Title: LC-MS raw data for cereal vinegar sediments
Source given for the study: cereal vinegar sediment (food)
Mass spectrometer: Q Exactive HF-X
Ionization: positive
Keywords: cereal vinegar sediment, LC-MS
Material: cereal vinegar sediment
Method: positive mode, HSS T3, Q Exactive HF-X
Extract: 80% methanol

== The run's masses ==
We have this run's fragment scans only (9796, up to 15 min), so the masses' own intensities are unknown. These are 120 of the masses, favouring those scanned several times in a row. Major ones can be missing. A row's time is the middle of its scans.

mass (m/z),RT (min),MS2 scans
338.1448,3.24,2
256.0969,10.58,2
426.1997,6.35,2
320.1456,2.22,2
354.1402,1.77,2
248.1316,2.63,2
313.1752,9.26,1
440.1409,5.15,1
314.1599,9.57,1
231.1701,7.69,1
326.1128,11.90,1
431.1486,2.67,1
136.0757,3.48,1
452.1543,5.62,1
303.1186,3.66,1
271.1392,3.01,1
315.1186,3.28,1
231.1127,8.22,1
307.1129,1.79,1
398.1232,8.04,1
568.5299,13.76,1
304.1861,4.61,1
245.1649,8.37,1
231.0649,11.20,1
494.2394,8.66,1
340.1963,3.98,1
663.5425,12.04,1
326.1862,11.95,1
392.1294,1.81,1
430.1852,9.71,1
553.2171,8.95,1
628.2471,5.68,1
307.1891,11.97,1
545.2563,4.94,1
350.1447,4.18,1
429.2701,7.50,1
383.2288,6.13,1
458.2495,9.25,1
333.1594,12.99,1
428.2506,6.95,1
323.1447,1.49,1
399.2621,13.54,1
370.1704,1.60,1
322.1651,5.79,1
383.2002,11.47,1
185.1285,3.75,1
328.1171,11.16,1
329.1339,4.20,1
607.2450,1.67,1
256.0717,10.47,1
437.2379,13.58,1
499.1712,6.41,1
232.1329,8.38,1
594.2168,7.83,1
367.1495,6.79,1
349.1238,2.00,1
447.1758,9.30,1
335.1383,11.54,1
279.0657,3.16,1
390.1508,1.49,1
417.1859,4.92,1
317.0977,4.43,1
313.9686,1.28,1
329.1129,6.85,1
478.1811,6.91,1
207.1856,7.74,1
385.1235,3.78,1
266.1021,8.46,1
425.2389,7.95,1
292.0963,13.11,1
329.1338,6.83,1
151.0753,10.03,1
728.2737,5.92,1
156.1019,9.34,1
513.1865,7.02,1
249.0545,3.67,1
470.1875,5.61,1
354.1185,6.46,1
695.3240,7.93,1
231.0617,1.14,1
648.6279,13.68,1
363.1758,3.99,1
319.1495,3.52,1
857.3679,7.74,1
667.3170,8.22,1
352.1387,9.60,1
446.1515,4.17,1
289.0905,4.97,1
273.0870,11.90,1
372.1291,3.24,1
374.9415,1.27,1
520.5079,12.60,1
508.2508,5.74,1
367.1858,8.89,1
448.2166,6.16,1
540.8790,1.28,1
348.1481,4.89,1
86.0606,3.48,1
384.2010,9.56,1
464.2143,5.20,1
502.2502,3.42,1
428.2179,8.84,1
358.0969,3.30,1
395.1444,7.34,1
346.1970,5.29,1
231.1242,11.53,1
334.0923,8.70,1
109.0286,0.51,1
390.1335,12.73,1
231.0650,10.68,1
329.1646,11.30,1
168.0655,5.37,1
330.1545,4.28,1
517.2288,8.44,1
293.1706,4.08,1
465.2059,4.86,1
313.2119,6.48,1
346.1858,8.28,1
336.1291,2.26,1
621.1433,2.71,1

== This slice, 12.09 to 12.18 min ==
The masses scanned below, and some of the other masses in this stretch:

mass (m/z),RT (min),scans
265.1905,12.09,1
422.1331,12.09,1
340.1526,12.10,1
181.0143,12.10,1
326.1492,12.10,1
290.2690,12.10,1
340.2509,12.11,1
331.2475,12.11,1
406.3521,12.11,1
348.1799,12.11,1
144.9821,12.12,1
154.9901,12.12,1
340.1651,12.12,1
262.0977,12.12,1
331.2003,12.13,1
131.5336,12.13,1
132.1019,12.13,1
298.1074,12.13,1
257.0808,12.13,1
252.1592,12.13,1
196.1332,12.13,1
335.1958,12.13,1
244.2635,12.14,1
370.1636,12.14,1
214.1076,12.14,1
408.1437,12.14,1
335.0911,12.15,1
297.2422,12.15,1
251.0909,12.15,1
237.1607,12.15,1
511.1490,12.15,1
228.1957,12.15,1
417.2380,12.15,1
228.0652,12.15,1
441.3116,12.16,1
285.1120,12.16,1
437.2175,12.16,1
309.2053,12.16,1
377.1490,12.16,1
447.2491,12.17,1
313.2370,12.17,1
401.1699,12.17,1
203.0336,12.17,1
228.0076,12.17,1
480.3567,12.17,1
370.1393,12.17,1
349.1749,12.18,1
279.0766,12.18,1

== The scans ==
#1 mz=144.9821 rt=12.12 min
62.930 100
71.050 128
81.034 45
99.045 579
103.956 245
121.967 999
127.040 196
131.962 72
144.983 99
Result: Reads as inorganic or metal-containing ion. A better scan would help confirm this. Estimated probability 0.78.

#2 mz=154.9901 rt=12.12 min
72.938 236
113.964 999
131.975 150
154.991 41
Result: Reads as inorganic or metal-containing ion. Estimated probability 0.80.

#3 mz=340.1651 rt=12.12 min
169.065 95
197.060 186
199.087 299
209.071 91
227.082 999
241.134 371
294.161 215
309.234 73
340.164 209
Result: C19H22N3O3+; most likely C19H21N3O3 as [M+H]+. No structure assigned. Estimated probability 0.84.
Candidates for C19H21N3O3 [M+H]+, with the chance of each:
  CCC(C)C(NC(=O)c1cc2c([nH]c3ccccc32)c(C)n1)C(=O)O: 0.07
  Cc1nc(C(=O)NC(CC(C)C)C(=O)O)cc2c1[nH]c1ccccc12: 0.05
  none of these: 0.88
Peaks:
  m/z 169.065 C12H9O+ loss of C7H13N3O2
  m/z 197.060 C13H9O2+ loss of C6H13N3O
  m/z 199.087 C12H11N2O+ loss of C7H11NO2
  m/z 209.071 C13H9N2O+ loss of C6H13NO2
  m/z 227.082 C13H11N2O2+ loss of C6H11NO
  m/z 241.134 C15H17N2O+ loss of C4H5NO2
  m/z 294.161 C18H20N3O+ loss of CH2O2
  m/z 340.164 precursor

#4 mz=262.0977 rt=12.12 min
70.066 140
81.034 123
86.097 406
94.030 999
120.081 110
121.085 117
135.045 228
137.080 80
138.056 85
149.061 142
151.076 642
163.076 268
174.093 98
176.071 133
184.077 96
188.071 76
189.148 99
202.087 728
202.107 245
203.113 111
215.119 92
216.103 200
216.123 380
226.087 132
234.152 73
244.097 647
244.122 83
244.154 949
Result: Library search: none. No formula scored well. Fragments with one fitting formula: 138.056 C7H8NO2+, 120.081 C8H10N+, 94.030 C5H4NO+, 86.097 C5H12N+, 81.034 C5H5O+, 70.066 C4H8N+. Often a marker: 86.097 (leucine or isoleucine immonium); isomers are possible.

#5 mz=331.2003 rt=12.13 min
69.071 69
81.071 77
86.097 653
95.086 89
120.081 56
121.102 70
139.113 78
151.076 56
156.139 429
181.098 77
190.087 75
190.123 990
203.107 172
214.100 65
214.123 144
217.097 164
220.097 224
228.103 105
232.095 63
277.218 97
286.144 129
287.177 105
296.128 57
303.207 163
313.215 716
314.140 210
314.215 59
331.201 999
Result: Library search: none. No formula scored well. Precursor loses CO to 303.207, C2H7N to 286.144. Fragments with one fitting formula: 156.139 C9H18NO+, 139.113 C9H15O+, 121.102 C9H13+, 120.081 C8H10N+, 95.086 C7H11+, 86.097 C5H12N+, 81.071 C6H9+, 69.071 C5H9+. Often a marker: 86.097 (leucine or isoleucine immonium); isomers are possible.

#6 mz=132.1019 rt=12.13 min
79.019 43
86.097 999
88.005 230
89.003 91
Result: C6H14NO2+; most likely C6H13NO2 as [M+H]+. No structure assigned. Estimated probability 0.99.
Candidates for C6H13NO2 [M+H]+, with the chance of each:
  Leucine, CC(C)CC(N)C(=O)O: 0.13
  Isoleucine, CCC(C)C(N)C(=O)O: 0.06
  Norleucine, CCCCC(N)C(=O)O: 0.04
  none of these: 0.77
Peaks:
  m/z 86.097 C5H12N+ loss of CH2O2

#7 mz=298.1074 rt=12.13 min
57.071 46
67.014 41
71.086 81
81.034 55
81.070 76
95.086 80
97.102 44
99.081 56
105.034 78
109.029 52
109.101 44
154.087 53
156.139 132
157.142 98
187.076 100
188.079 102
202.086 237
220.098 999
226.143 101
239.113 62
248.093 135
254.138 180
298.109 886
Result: Ion formula probably C17H16NO4+. This ion alone may not settle the call.

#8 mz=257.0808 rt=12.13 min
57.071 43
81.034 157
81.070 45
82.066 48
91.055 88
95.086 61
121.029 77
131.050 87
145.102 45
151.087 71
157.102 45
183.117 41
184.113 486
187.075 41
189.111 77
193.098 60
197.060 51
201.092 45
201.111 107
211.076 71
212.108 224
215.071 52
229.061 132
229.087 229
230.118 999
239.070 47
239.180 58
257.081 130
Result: Ion formula probably C15H13O4+.

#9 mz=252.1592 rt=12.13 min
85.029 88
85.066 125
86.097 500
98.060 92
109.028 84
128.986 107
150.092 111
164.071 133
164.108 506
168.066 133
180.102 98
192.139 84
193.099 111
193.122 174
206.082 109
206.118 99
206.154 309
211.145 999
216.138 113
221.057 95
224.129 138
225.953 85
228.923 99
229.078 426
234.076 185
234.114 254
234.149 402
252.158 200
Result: Composition C14H22NO3+; not identified further.

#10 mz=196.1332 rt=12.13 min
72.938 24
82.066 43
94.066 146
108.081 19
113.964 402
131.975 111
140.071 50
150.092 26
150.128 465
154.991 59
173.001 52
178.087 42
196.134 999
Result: Composition C11H18NO2+; not identified further. Estimated probability 0.91.
Peaks:
  m/z 82.066 C5H8N+ loss of C6H10O2
  m/z 94.066 C6H8N+ loss of C5H10O2
  m/z 108.081 C7H10N+ loss of C4H8O2
  m/z 140.071 C7H10NO2+ loss of C4H8
  m/z 150.092 C9H12NO+ loss of C2H6O
  m/z 150.128 C10H16N+ loss of CH2O2
  m/z 196.134 precursor

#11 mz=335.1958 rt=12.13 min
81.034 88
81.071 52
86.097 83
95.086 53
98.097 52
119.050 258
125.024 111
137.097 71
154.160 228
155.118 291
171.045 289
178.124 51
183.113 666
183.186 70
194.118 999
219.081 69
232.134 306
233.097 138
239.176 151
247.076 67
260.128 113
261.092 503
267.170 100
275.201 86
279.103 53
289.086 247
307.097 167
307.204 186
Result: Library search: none. No formula scored well. Precursor loses CO to 307.204. Fragments with one fitting formula: 155.118 C8H15N2O+, 154.160 C10H20N+, 137.097 C9H13O+, 125.024 C6H5O3+, 98.097 C6H12N+, 95.086 C7H11+, 86.097 C5H12N+, 81.071 C6H9+, 81.034 C5H5O+.

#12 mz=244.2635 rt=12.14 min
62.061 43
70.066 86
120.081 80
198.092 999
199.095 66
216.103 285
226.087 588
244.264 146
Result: Ion formula probably C15H34NO+. Some main peaks are unassigned, so the spectrum may be mixed.

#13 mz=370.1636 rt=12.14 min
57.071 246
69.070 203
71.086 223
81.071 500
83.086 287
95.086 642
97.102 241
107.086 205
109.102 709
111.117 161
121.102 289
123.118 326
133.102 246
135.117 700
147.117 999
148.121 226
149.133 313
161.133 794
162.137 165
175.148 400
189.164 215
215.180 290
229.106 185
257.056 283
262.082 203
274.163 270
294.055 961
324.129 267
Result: C19H25NNaO5+; most likely C19H25NO5 as [M+Na]+. No structure assigned. This ion alone may not settle the call. Estimated probability 0.73.
Peaks:
  m/z 57.071 C4H9+
  m/z 69.070 C5H9+
  m/z 71.086 C5H11+
  m/z 81.071 C6H9+
  m/z 83.086 C6H11+
  m/z 95.086 C7H11+
  m/z 97.102 C7H13+
  m/z 107.086 C8H11+
  m/z 109.102 C8H13+
  m/z 111.117 C8H15+
  m/z 121.102 C9H13+
  m/z 123.118 C9H15+
  m/z 133.102 C10H13+
  m/z 135.117 C10H15+
  m/z 147.117 C11H15+
  m/z 149.133 C11H17+
  m/z 161.133 C12H17+
  m/z 175.148 C13H19+ loss of C6H6NNaO5
  m/z 189.164 C14H21+ loss of C5H4NNaO5
  m/z 215.180 C16H23+ loss of C3H2NNaO5
  m/z 229.106 C9H18NaO5+ loss of C10H7N
  m/z 262.082 C12H15NaO5+•

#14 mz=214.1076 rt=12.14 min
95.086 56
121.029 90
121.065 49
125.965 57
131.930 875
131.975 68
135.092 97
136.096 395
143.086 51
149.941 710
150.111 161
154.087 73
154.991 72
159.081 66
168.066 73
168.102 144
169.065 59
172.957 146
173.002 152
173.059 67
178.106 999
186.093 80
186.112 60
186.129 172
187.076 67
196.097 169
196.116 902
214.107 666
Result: Ion formula probably C10H16NO4+. This ion alone may not settle the call.

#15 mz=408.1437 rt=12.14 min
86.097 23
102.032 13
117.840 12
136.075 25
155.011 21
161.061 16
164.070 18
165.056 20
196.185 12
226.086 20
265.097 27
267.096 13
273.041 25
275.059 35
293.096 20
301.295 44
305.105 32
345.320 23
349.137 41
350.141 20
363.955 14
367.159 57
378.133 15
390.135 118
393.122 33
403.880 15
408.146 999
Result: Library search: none. No formula scored well. Precursor loses H2O to 390.135. Fragments with one fitting formula: 86.097 C5H12N+. Often a marker: 86.097 (leucine or isoleucine immonium); isomers are possible.

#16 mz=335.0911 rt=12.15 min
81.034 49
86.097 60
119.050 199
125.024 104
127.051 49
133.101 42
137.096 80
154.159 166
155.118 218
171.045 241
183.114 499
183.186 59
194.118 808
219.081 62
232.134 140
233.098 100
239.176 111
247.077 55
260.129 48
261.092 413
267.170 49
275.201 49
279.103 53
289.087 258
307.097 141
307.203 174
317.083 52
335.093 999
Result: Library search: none. Formula candidates: C12H19N2O7S+ 0.29. Precursor loses CO to 307.097, CH2O2 to 289.087, C2H2O3 to 261.092. Fragments with one fitting formula: 155.118 C8H15N2O+, 137.096 C9H13O+, 133.101 C10H13+, 127.051 C5H7N2O2+, 125.024 C6H5O3+, 86.097 C5H12N+, 81.034 C5H5O+.

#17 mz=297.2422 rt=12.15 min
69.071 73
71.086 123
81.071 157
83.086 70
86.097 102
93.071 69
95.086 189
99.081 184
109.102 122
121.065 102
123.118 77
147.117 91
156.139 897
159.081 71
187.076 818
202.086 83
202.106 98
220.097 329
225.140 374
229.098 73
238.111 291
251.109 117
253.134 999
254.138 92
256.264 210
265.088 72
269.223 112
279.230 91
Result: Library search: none. No formula scored well. Fragments with one fitting formula: 123.118 C9H15+, 109.102 C8H13+, 99.081 C6H11O+, 95.086 C7H11+, 93.071 C7H9+, 86.097 C5H12N+, 83.086 C6H11+, 81.071 C6H9+, 71.086 C5H11+, 69.071 C5H9+.

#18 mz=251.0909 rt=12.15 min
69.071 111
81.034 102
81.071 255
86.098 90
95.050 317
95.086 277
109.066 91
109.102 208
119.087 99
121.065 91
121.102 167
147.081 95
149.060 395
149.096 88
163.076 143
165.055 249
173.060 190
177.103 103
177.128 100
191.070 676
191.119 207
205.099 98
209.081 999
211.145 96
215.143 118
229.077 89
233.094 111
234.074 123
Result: C13H15O5+; most likely C13H14O5 as [M+H]+. No structure assigned. Estimated probability 0.83.
Peaks:
  m/z 69.071 C5H9+ loss of C8H6O5
  m/z 81.034 C5H5O+ loss of C8H10O4
  m/z 81.071 C6H9+ loss of C7H6O5
  m/z 95.050 C6H7O+ loss of C7H8O4
  m/z 95.086 C7H11+ loss of C6H4O5
  m/z 109.066 C7H9O+ loss of C6H6O4
  m/z 119.087 C9H11+ loss of C4H4O5
  m/z 121.065 C8H9O+ loss of C5H6O4
  m/z 121.102 C9H13+ loss of C4H2O5
  m/z 147.081 C10H11O+ loss of C3H4O4
  m/z 149.060 C9H9O2+ loss of C4H6O3
  m/z 149.096 C10H13O+ loss of C3H2O4
  m/z 163.076 C10H11O2+ loss of C3H4O3
  m/z 165.055 C9H9O3+ loss of C4H6O2
  m/z 173.060 C11H9O2+ loss of C2H6O3
  m/z 191.070 C11H11O3+ loss of C2H4O2
  m/z 209.081 C11H13O4+ loss of C2H2O

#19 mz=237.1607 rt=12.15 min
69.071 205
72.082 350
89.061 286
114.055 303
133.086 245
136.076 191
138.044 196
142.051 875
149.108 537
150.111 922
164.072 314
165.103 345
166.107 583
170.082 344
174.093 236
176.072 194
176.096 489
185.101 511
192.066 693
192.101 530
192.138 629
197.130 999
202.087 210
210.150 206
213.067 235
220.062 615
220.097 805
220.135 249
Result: Ion formula probably C13H21N2O2+. This ion alone may not settle the call.

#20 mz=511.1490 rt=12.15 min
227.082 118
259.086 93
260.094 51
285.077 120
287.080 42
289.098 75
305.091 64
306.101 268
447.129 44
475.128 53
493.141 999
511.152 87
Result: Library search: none. Formula candidates: C21H27N4O9S+ 0.19. Precursor loses H2O to 493.141.

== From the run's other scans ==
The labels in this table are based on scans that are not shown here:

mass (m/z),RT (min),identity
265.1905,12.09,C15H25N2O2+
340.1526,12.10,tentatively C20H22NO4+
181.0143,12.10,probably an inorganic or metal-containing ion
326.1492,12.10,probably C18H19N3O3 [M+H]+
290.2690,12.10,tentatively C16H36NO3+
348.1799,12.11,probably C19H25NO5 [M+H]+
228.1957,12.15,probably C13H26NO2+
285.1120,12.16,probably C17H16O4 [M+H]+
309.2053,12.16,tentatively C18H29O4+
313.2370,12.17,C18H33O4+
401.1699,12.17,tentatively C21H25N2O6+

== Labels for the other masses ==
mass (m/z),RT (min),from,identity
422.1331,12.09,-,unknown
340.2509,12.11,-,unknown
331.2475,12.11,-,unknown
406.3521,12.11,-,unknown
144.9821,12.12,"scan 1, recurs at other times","probably an inorganic or metal-containing ion (perhaps background, or a peak's tail)"
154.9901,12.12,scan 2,probably an inorganic or metal-containing ion
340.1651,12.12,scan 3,probably C19H21N3O3 [M+H]+
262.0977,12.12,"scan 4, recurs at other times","unknown (perhaps background, or a peak's tail)"
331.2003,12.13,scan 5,unknown
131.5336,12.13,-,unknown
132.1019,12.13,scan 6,probably C6H13NO2 [M+H]+
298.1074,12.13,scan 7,tentatively C17H16NO4+
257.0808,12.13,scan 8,tentatively C15H13O4+
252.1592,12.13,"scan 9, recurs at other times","probably C14H22NO3+ (perhaps background, or a peak's tail)"
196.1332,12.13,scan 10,C11H18NO2+
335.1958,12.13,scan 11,unknown
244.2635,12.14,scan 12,tentatively C15H34NO+ (the spectrum may be mixed)
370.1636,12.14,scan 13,probably C19H25NO5 [M+Na]+
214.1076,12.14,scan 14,tentatively C10H16NO4+
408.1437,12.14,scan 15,unknown
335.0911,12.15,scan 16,unknown
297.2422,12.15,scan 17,unknown
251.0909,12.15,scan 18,probably C13H14O5 [M+H]+
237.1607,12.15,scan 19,tentatively C13H21N2O2+
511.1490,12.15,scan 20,unknown
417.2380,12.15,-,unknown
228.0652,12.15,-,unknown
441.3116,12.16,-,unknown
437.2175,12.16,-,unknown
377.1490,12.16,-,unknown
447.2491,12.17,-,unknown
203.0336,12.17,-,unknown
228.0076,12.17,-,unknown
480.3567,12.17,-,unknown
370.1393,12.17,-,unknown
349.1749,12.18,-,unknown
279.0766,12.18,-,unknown